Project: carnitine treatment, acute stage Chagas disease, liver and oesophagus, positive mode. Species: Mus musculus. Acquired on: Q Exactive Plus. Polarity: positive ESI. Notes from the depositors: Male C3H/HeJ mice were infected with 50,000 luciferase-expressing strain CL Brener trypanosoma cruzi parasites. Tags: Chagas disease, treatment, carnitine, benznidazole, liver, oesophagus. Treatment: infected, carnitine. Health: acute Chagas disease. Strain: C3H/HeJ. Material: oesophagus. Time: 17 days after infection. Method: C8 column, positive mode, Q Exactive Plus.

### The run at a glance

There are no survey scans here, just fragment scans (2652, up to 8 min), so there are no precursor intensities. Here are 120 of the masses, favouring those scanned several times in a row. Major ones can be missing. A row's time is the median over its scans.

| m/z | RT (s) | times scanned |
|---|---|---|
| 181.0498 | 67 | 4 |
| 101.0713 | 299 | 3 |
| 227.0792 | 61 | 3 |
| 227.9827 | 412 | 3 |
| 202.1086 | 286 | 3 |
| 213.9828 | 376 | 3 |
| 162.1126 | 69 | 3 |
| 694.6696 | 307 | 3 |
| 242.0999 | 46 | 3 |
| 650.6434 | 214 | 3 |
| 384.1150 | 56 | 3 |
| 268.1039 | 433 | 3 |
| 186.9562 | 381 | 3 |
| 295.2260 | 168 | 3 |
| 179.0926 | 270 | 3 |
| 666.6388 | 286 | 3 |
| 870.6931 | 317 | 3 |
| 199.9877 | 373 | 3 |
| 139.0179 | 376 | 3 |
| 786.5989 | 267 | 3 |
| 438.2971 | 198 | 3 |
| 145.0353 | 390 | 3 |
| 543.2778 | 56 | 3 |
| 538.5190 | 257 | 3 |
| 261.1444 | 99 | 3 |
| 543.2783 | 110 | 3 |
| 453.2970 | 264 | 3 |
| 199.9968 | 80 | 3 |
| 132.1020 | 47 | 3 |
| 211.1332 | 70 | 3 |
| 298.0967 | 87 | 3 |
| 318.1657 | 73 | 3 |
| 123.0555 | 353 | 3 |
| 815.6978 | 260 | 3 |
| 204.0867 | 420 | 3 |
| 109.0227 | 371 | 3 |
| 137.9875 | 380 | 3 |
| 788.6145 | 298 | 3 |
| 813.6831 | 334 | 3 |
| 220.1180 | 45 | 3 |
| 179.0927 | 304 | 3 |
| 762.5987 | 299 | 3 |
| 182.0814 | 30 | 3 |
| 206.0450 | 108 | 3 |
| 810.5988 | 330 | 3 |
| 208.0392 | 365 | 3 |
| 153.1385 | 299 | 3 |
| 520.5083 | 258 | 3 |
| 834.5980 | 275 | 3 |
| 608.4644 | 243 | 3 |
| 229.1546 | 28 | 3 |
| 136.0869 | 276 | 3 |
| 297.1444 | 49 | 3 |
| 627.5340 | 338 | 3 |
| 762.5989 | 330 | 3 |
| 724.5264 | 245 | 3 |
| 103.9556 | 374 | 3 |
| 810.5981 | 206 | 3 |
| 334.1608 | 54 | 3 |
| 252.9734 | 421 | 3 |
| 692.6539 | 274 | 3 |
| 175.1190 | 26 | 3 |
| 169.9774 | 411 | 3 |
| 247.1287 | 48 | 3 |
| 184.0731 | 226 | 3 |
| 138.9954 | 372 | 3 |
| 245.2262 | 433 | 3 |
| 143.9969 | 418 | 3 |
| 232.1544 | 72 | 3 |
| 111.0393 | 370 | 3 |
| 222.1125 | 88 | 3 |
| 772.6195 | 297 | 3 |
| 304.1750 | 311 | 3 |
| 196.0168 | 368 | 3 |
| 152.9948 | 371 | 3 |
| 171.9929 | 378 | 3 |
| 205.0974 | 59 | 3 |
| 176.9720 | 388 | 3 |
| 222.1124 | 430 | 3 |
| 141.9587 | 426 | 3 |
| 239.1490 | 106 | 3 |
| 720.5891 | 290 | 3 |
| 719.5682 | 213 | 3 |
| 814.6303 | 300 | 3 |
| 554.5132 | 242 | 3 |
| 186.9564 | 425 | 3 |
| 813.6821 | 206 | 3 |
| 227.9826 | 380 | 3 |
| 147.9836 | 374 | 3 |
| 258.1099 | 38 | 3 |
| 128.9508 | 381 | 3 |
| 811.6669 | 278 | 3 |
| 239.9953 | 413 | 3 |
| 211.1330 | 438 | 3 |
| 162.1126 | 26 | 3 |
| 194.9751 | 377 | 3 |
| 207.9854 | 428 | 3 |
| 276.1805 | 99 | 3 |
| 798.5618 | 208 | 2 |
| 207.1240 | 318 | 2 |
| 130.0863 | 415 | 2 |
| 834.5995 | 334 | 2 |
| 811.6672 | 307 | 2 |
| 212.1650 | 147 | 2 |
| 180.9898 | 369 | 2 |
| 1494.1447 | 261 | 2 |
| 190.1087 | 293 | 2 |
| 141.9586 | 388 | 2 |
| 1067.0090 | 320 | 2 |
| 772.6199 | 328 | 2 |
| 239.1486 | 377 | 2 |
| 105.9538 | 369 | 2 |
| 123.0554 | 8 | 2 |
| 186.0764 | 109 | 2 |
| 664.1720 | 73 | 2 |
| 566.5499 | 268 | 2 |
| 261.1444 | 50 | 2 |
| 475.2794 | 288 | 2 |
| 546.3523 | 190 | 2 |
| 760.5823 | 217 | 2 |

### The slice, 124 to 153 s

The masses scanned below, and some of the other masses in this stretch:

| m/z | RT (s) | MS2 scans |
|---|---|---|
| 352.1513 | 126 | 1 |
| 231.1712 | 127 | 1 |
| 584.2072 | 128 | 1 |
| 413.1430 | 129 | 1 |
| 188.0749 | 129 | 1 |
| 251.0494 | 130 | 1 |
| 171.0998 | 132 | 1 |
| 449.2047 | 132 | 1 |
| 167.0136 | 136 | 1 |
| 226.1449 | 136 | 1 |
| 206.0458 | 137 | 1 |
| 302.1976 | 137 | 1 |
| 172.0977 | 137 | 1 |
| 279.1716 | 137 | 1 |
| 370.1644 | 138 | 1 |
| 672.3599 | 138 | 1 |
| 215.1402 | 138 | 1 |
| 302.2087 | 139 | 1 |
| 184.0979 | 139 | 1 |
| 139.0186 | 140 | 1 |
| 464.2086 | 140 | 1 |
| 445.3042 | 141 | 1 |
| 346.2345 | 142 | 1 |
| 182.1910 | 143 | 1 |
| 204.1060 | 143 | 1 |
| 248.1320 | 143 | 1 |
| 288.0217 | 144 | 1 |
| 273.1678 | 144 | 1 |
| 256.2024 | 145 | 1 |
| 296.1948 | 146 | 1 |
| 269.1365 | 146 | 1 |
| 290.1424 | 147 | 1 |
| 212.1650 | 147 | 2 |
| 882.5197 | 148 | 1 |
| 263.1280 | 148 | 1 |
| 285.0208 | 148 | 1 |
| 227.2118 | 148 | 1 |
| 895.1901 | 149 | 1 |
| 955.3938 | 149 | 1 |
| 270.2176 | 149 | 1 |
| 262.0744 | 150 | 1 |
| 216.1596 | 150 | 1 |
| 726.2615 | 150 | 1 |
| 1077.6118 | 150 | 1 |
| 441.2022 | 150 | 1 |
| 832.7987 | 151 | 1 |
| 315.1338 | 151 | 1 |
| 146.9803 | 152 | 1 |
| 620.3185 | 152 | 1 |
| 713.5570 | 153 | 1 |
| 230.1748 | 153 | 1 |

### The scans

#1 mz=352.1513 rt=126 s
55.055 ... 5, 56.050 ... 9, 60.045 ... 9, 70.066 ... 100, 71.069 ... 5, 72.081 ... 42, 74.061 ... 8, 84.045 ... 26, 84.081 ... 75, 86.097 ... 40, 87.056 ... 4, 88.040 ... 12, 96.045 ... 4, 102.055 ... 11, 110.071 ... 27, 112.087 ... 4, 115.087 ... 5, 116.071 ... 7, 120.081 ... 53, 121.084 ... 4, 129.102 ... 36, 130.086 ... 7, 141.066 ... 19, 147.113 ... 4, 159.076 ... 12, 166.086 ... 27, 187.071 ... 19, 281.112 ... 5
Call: C16H22N3O6+; most likely C16H21N3O6 as [M+H]+. No structure assigned.
Peak formulas, by exact mass:
55.055 = C4H7+
56.050 = C3H6N+
60.045 = C2H6NO+
70.066 = C4H8N+
72.081 = C4H10N+
74.061 = C3H8NO+
84.045 = C4H6NO+
84.081 = C5H10N+
86.097 = C5H12N+
87.056 = C3H7N2O+
88.040 = C3H6NO2+
96.045 = C5H6NO+
102.055 = C4H8NO2+
110.071 = C5H8N3+
112.087 = C5H10N3+
115.087 = C5H11N2O+
116.071 = C5H10NO2+
120.081 = C8H10N+
129.102 = C6H13N2O+
130.086 = C6H12NO2+
141.066 = C6H9N2O2+
147.113 = C6H15N2O2+
159.076 = C6H11N2O3+
166.086 = C9H12NO2+
187.071 = C7H11N2O4+

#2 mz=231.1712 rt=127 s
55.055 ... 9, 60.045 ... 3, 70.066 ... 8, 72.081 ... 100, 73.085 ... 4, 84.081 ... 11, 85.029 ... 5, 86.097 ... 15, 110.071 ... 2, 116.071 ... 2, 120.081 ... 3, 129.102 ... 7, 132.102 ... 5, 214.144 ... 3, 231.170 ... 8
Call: [M+H]+ of ValylIsoleucine (C11H22N2O3); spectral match. CCC(C)C(NC(=O)C(N)C(C)C)C(=O)O No standard was run, so an isomer is possible. Compound class: Organic acids and derivatives > Carboxylic acids and derivatives.
Peak formulas, by exact mass:
55.055 = C4H7+
70.066 = C4H8N+
72.081 = C4H10N+
84.081 = C5H10N+
86.097 = C5H12N+
116.071 = C5H10NO2+
129.102 = C6H13N2O+
132.102 = C6H14NO2+ (loss of C5H9NO)
231.170 = precursor

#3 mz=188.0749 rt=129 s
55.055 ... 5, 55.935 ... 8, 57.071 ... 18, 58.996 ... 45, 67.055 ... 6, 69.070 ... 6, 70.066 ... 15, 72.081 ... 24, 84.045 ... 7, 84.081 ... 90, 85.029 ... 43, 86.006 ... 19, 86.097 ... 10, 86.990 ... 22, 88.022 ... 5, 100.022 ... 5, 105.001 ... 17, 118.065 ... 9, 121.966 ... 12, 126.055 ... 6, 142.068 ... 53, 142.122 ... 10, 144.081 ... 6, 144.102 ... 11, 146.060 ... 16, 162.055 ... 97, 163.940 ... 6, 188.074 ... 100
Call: C8H14NO2S+; most likely C8H13NO2S as [M+H]+. No structure assigned. Likely class: Carboxylic acids and derivatives.
Peak formulas, by exact mass:
55.055 = C4H7+
57.071 = C4H9+
58.996 = C2H3S+
67.055 = C5H7+
69.070 = C5H9+
70.066 = C4H8N+
72.081 = C4H10N+
84.045 = C4H6NO+
84.081 = C5H10N+
85.029 = C4H5O2+
86.006 = C3H4NS+
86.097 = C5H12N+
86.990 = C3H3OS+
88.022 = C3H6NS+
100.022 = C4H6NS+ (loss of C4H8O2)
105.001 = C3H5O2S+ (loss of C5H9N)
118.065 = C8H8N+
126.055 = C6H8NO2+ (loss of C2H6S)
142.068 = C7H12NS+ (loss of CH2O2)
144.102 = C7H14NO2+ (loss of CS)
188.074 = precursor

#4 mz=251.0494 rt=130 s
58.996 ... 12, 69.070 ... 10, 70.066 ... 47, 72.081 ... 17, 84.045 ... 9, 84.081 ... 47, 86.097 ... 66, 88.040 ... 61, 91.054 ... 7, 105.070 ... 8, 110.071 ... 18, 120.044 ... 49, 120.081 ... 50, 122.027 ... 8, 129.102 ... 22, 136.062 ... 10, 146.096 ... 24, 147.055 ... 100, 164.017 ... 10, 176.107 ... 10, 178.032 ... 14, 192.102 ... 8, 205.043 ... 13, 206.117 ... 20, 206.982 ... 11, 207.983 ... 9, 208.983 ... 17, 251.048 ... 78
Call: Tentative composition C11H11N2O3S+. A better scan would help confirm this.

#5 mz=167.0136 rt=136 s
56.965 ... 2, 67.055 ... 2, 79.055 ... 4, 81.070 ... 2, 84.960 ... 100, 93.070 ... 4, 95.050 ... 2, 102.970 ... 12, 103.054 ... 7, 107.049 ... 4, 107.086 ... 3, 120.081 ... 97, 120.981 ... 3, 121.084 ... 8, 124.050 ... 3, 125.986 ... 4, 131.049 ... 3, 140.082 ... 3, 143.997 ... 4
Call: Probably not a sample metabolite as such: calcium adduct ion, CaC5H7N2O2+. A better scan would help confirm this.

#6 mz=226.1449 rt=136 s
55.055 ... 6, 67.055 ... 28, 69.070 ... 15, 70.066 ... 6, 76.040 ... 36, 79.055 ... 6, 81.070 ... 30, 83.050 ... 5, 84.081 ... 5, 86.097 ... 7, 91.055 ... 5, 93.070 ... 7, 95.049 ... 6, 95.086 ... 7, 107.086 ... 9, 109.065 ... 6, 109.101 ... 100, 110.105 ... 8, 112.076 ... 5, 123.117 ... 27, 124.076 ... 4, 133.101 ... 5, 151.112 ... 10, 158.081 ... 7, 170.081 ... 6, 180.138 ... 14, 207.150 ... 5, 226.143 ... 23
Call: The ion is C12H20NO3+. Likely class: Carboxylic acids and derivatives.
Peak formulas, by exact mass:
55.055 = C4H7+
67.055 = C5H7+
69.070 = C5H9+
70.066 = C4H8N+
76.040 = C2H6NO2+
79.055 = C6H7+
81.070 = C6H9+
83.050 = C5H7O+
84.081 = C5H10N+
86.097 = C5H12N+
91.055 = C7H7+
93.070 = C7H9+
95.049 = C6H7O+
95.086 = C7H11+
107.086 = C8H11+
109.065 = C7H9O+
109.101 = C8H13+
112.076 = C6H10NO+
123.117 = C9H15+
124.076 = C7H10NO+
133.101 = C10H13+ (loss of C2H7NO3)
151.112 = C10H15O+ (loss of C2H5NO2)
158.081 = C7H12NO3+ (loss of C5H8)
170.081 = C8H12NO3+ (loss of C4H8)
180.138 = C11H18NO+ (loss of CH2O2)
226.143 = precursor

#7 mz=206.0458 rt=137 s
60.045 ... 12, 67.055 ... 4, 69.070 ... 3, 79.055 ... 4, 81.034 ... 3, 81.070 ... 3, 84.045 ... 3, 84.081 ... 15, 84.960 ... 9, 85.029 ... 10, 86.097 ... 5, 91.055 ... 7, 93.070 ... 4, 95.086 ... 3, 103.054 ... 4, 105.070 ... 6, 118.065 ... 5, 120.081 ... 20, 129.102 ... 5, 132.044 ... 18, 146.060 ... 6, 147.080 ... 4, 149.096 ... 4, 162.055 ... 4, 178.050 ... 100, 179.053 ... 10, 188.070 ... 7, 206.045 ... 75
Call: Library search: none. Formula: undetermined. Fragments with one fitting formula: 91.055 C7H7+, 85.029 C4H5O2+.

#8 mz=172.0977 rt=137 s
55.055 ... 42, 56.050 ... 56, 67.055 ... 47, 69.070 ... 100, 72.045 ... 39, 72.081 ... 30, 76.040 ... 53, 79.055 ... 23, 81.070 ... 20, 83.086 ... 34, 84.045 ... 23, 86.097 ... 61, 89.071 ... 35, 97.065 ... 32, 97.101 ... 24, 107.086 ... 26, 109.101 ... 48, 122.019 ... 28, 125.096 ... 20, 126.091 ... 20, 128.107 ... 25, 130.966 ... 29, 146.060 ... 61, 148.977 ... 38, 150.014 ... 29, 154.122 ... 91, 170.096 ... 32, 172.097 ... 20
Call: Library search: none. Formula: undetermined. Mass differences fit C2H5NO2 to 97.065, C3H2O3 to 86.097. Fragments with one fitting formula: 109.101 C8H13+, 107.086 C8H11+, 97.101 C7H13+, 97.065 C6H9O+, 86.097 C5H12N+, 84.045 C4H6NO+, 83.086 C6H11+, 81.070 C6H9+, 79.055 C6H7+, 76.040 C2H6NO2+, 72.081 C4H10N+, 72.045 C3H6NO+, 69.070 C5H9+, 67.055 C5H7+, 56.050 C3H6N+, 55.055 C4H7+. Often a marker: 86.097 (leucine or isoleucine immonium), 84.045 (glutamate or glutamine fragment); isomers are possible.

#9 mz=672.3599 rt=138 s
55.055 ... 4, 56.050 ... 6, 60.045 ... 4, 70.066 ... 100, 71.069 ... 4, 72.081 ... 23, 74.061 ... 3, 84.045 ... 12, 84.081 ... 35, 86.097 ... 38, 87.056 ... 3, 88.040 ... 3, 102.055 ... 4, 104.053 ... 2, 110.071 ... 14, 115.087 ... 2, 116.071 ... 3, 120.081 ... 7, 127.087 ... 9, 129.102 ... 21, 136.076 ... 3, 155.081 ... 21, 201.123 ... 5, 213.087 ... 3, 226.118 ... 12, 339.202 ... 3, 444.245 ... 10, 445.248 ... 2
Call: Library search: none. Formula: undetermined. Fragments with one fitting formula: 120.081 C8H10N+, 110.071 C5H8N3+, 86.097 C5H12N+, 84.081 C5H10N+, 84.045 C4H6NO+, 72.081 C4H10N+, 70.066 C4H8N+, 56.050 C3H6N+. Often a marker: 86.097 (leucine or isoleucine immonium), 84.081 (lysine or pipecolate immonium), 70.066 (proline immonium); isomers are possible.

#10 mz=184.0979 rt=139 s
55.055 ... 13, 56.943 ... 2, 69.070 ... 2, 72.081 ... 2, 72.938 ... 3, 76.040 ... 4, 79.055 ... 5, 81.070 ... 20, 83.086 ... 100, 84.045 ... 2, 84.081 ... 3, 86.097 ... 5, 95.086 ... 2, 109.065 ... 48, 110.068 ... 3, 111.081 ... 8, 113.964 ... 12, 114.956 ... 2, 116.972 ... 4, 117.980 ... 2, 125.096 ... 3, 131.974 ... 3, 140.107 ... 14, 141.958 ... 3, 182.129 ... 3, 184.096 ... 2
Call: The ion is C9H14NO3+.
Peak formulas, by exact mass:
55.055 = C4H7+
79.055 = C6H7+
81.070 = C6H9+
83.086 = C6H11+
86.097 = C5H12N+ (loss of C4H2O3)
109.065 = C7H9O+ (loss of C2H5NO2)
111.081 = C7H11O+ (loss of C2H3NO2)
140.107 = C8H14NO+ (loss of CO2)
184.096 = precursor

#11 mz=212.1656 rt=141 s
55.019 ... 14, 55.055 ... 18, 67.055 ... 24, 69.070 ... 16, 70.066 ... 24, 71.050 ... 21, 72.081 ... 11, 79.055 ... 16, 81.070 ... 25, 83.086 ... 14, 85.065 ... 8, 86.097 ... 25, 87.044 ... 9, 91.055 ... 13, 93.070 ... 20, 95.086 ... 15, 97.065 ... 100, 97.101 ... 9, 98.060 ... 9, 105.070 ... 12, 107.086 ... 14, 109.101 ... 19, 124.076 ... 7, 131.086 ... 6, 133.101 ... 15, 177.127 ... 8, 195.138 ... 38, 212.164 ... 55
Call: Tentative composition C12H22NO2+.
Peak formulas, by exact mass:
55.019 = C3H3O+
55.055 = C4H7+
67.055 = C5H7+
69.070 = C5H9+
70.066 = C4H8N+
71.050 = C4H7O+
72.081 = C4H10N+
79.055 = C6H7+
81.070 = C6H9+
83.086 = C6H11+
85.065 = C5H9O+
86.097 = C5H12N+
87.044 = C4H7O2+
91.055 = C7H7+
93.070 = C7H9+
95.086 = C7H11+
97.065 = C6H9O+
97.101 = C7H13+
98.060 = C5H8NO+
105.070 = C8H9+
107.086 = C8H11+
109.101 = C8H13+
124.076 = C7H10NO+ (loss of C5H12O)
131.086 = C10H11+
133.101 = C10H13+
177.127 = C12H17O+ (loss of H2O + NH3)
195.138 = C12H19O2+ (loss of NH3)
212.164 = precursor

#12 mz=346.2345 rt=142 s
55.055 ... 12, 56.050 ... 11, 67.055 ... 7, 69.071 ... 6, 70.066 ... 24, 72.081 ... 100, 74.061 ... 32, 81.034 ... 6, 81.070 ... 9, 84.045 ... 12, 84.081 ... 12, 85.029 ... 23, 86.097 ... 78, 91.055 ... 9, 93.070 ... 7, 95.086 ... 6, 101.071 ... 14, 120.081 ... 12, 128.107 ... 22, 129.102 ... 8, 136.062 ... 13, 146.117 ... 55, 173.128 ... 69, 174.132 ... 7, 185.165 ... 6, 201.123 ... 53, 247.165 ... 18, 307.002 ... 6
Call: C16H32N3O5+; most likely C16H31N3O5 as [M+H]+. No structure assigned.
Peak formulas, by exact mass:
55.055 = C4H7+
56.050 = C3H6N+
67.055 = C5H7+
69.071 = C5H9+
70.066 = C4H8N+
72.081 = C4H10N+
74.061 = C3H8NO+
81.034 = C5H5O+
81.070 = C6H9+
84.045 = C4H6NO+
84.081 = C5H10N+
85.029 = C4H5O2+
86.097 = C5H12N+
91.055 = C7H7+
93.070 = C7H9+
95.086 = C7H11+
101.071 = C4H9N2O+
120.081 = C8H10N+
128.107 = C7H14NO+
129.102 = C6H13N2O+
136.062 = C4H10NO4+
146.117 = C7H16NO2+
173.128 = C8H17N2O2+
185.165 = C10H21N2O+
201.123 = C9H17N2O3+
247.165 = C11H23N2O4+ (loss of C5H9NO)

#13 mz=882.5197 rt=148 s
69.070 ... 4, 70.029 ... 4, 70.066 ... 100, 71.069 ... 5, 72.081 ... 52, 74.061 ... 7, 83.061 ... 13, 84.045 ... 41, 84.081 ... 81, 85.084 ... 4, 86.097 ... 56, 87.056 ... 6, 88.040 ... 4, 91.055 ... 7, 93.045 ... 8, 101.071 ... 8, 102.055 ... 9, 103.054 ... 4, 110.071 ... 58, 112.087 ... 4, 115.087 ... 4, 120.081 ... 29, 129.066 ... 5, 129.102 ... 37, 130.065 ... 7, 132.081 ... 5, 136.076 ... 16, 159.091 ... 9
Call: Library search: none. Formula: undetermined. Fragments with one fitting formula: 159.091 C10H11N2+, 130.065 C9H8N+, 120.081 C8H10N+, 110.071 C5H8N3+, 102.055 C4H8NO2+, 101.071 C4H9N2O+, 93.045 C5H5N2+, 91.055 C7H7+, 87.056 C3H7N2O+, 86.097 C5H12N+, 84.081 C5H10N+, 84.045 C4H6NO+, 83.061 C4H7N2+, 74.061 C3H8NO+, 72.081 C4H10N+, 70.066 C4H8N+. Often a marker: 120.081 (phenylalanine immonium), 110.071 (histidine immonium), 86.097 (leucine or isoleucine immonium); isomers are possible.

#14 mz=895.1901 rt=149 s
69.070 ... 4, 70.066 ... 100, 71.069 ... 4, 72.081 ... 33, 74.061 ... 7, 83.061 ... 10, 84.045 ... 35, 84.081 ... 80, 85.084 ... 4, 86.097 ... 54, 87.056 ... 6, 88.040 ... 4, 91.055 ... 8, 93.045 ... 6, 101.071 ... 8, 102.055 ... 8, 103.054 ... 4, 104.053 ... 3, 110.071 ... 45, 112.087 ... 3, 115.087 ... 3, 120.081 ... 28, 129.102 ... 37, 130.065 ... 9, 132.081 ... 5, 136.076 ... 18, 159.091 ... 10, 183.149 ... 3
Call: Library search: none. Formula: undetermined. Fragments with one fitting formula: 159.091 C10H11N2+, 130.065 C9H8N+, 120.081 C8H10N+, 110.071 C5H8N3+, 102.055 C4H8NO2+, 101.071 C4H9N2O+, 93.045 C5H5N2+, 91.055 C7H7+, 87.056 C3H7N2O+, 86.097 C5H12N+, 84.081 C5H10N+, 84.045 C4H6NO+, 83.061 C4H7N2+, 74.061 C3H8NO+, 72.081 C4H10N+, 70.066 C4H8N+. Often a marker: 120.081 (phenylalanine immonium), 110.071 (histidine immonium), 86.097 (leucine or isoleucine immonium); isomers are possible.

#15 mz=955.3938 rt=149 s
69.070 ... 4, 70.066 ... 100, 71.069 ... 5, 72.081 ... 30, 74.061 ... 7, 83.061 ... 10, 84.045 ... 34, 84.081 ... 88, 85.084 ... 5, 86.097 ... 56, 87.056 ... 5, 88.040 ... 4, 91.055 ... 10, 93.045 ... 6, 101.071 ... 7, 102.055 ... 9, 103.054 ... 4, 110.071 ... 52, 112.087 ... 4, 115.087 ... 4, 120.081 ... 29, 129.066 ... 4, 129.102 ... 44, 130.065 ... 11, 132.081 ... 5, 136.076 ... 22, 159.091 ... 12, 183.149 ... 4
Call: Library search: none. Formula: undetermined. Fragments with one fitting formula: 159.091 C10H11N2+, 130.065 C9H8N+, 120.081 C8H10N+, 110.071 C5H8N3+, 102.055 C4H8NO2+, 101.071 C4H9N2O+, 93.045 C5H5N2+, 91.055 C7H7+, 86.097 C5H12N+, 84.081 C5H10N+, 84.045 C4H6NO+, 83.061 C4H7N2+, 74.061 C3H8NO+, 72.081 C4H10N+, 70.066 C4H8N+. Often a marker: 120.081 (phenylalanine immonium), 110.071 (histidine immonium), 86.097 (leucine or isoleucine immonium); isomers are possible.

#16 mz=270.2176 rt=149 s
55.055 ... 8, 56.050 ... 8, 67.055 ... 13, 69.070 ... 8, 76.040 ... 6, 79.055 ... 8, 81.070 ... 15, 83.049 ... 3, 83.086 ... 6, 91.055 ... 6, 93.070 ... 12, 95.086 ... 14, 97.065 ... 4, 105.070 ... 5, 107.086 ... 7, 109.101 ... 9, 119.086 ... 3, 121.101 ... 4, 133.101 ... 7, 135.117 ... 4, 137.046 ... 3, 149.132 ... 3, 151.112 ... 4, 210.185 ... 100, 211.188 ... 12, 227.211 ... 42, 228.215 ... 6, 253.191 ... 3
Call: C14H28N3O2+; most likely C14H27N3O2 as [M+H]+. No structure assigned.
Peak formulas, by exact mass:
55.055 = C4H7+
56.050 = C3H6N+
67.055 = C5H7+
69.070 = C5H9+
76.040 = C2H6NO2+
79.055 = C6H7+
81.070 = C6H9+
83.086 = C6H11+
91.055 = C7H7+
93.070 = C7H9+
95.086 = C7H11+
105.070 = C8H9+
107.086 = C8H11+
109.101 = C8H13+
133.101 = C10H13+
135.117 = C10H15+
210.185 = C13H24NO+ (loss of CH4N2O)
227.211 = C13H27N2O+ (loss of HNCO)

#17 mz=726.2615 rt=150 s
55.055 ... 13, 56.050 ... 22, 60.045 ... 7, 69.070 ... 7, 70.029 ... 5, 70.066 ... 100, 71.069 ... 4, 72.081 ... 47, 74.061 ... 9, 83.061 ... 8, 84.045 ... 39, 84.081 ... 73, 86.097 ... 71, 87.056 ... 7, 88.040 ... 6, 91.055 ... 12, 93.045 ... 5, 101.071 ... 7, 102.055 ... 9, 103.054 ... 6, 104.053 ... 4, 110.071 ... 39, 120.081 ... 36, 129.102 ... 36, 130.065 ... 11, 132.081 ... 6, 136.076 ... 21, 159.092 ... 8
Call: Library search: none. Formula: undetermined. Fragments with one fitting formula: 159.092 C10H11N2+, 132.081 C9H10N+, 130.065 C9H8N+, 120.081 C8H10N+, 110.071 C5H8N3+, 103.054 C8H7+, 102.055 C4H8NO2+, 101.071 C4H9N2O+, 93.045 C5H5N2+, 91.055 C7H7+, 88.040 C3H6NO2+, 87.056 C3H7N2O+, 86.097 C5H12N+, 84.081 C5H10N+, 84.045 C4H6NO+, 83.061 C4H7N2+, 74.061 C3H8NO+, 72.081 C4H10N+, 70.066 C4H8N+, 69.070 C5H9+, 60.045 C2H6NO+, 56.050 C3H6N+, 55.055 C4H7+. Often a marker: 120.081 (phenylalanine immonium), 110.071 (histidine immonium), 86.097 (leucine or isoleucine immonium); isomers are possible.

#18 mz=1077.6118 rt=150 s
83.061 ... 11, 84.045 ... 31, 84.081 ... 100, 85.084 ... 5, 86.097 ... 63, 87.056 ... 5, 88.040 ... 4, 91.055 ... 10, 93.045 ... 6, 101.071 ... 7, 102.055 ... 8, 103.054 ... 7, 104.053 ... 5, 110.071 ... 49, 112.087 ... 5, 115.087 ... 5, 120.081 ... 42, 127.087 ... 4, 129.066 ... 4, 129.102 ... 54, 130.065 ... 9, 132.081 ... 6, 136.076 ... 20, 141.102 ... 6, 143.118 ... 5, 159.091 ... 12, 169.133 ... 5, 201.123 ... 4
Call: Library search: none. Formula: undetermined. Fragments with one fitting formula: 159.091 C10H11N2+, 132.081 C9H10N+, 130.065 C9H8N+, 120.081 C8H10N+, 115.087 C5H11N2O+, 112.087 C5H10N3+, 110.071 C5H8N3+, 103.054 C8H7+, 102.055 C4H8NO2+, 101.071 C4H9N2O+, 93.045 C5H5N2+, 91.055 C7H7+, 86.097 C5H12N+, 84.081 C5H10N+, 84.045 C4H6NO+, 83.061 C4H7N2+. Often a marker: 120.081 (phenylalanine immonium), 110.071 (histidine immonium), 86.097 (leucine or isoleucine immonium); isomers are possible.

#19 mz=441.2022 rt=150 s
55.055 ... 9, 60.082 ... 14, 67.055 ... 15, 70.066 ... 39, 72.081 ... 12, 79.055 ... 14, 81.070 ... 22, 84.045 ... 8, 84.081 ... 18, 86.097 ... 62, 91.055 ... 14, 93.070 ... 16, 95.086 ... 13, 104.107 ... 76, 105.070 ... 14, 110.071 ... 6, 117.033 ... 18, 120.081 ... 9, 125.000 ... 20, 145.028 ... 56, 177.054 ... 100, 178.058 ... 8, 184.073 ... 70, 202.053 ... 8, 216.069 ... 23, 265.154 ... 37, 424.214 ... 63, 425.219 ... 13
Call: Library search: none. Candidate ion formulas, none certain: C24H29N2O6+, score 0.26. Fragments with one fitting formula: 120.081 C8H10N+, 110.071 C5H8N3+, 105.070 C8H9+, 104.107 C5H14NO+, 95.086 C7H11+, 93.070 C7H9+, 91.055 C7H7+, 86.097 C5H12N+, 84.081 C5H10N+, 84.045 C4H6NO+, 81.070 C6H9+, 79.055 C6H7+, 72.081 C4H10N+, 70.066 C4H8N+, 67.055 C5H7+, 60.082 C3H10N+, 55.055 C4H7+. Often a marker: 104.107 (choline), 84.081 (lysine or pipecolate immonium), 70.066 (proline immonium); isomers are possible.

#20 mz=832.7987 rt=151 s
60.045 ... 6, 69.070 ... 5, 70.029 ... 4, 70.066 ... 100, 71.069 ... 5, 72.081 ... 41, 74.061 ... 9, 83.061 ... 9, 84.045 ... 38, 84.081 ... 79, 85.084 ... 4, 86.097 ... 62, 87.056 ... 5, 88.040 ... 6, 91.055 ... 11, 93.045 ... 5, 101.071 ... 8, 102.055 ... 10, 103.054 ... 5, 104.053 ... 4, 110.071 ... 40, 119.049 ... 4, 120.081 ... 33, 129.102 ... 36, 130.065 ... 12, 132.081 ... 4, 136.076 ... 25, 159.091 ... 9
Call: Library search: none. Formula: undetermined. Fragments with one fitting formula: 159.091 C10H11N2+, 130.065 C9H8N+, 120.081 C8H10N+, 110.071 C5H8N3+, 103.054 C8H7+, 102.055 C4H8NO2+, 101.071 C4H9N2O+, 91.055 C7H7+, 88.040 C3H6NO2+, 87.056 C3H7N2O+, 86.097 C5H12N+, 84.081 C5H10N+, 84.045 C4H6NO+, 83.061 C4H7N2+, 74.061 C3H8NO+, 72.081 C4H10N+, 70.066 C4H8N+, 69.070 C5H9+, 60.045 C2H6NO+. Often a marker: 120.081 (phenylalanine immonium), 110.071 (histidine immonium), 86.097 (leucine or isoleucine immonium); isomers are possible.

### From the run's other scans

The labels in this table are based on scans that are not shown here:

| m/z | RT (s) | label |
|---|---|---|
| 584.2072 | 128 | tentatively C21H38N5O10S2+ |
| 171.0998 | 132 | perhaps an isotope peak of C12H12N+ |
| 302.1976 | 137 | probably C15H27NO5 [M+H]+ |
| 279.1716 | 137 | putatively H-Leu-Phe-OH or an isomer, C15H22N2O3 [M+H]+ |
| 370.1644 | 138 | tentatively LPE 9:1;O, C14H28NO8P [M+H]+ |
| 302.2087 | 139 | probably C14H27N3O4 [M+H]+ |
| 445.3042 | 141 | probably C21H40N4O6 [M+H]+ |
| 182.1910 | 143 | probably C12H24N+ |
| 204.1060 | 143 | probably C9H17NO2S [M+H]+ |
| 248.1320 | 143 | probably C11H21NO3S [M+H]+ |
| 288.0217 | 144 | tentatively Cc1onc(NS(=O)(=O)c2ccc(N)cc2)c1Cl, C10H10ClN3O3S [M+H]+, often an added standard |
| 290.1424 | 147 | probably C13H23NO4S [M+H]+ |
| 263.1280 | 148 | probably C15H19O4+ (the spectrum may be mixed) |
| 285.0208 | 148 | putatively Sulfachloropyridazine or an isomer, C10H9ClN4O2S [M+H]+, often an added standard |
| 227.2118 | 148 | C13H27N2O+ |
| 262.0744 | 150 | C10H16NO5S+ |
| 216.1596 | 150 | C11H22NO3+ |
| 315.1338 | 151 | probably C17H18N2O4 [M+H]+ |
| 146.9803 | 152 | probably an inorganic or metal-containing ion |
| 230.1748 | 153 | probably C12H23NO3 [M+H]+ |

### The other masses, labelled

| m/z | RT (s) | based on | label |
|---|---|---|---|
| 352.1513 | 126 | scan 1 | probably C16H21N3O6 [M+H]+ |
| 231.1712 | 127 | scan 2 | putatively ValylIsoleucine or an isomer, C11H22N2O3 [M+H]+ |
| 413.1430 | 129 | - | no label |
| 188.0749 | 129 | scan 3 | probably C8H13NO2S [M+H]+ |
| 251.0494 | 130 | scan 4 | tentatively C11H11N2O3S+ |
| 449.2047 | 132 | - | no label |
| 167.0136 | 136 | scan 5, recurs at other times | probably a calcium adduct ion (perhaps background, or a peak's tail) |
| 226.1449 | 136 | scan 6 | C12H20NO3+ |
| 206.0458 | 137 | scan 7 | no label |
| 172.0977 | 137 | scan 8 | no label |
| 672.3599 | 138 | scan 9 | no label |
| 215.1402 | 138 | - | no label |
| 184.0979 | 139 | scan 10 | C9H14NO3+ |
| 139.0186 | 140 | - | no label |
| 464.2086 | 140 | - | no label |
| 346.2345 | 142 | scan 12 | probably C16H31N3O5 [M+H]+ |
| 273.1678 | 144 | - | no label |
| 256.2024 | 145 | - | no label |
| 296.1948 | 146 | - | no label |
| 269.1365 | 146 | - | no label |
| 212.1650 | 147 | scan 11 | tentatively C12H22NO2+ |
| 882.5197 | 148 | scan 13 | no label |
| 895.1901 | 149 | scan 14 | no label |
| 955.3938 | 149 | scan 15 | no label |
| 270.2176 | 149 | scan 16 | probably C14H27N3O2 [M+H]+ |
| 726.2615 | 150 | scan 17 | no label |
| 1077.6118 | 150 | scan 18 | no label |
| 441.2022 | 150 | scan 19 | no label |
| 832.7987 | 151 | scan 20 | no label |
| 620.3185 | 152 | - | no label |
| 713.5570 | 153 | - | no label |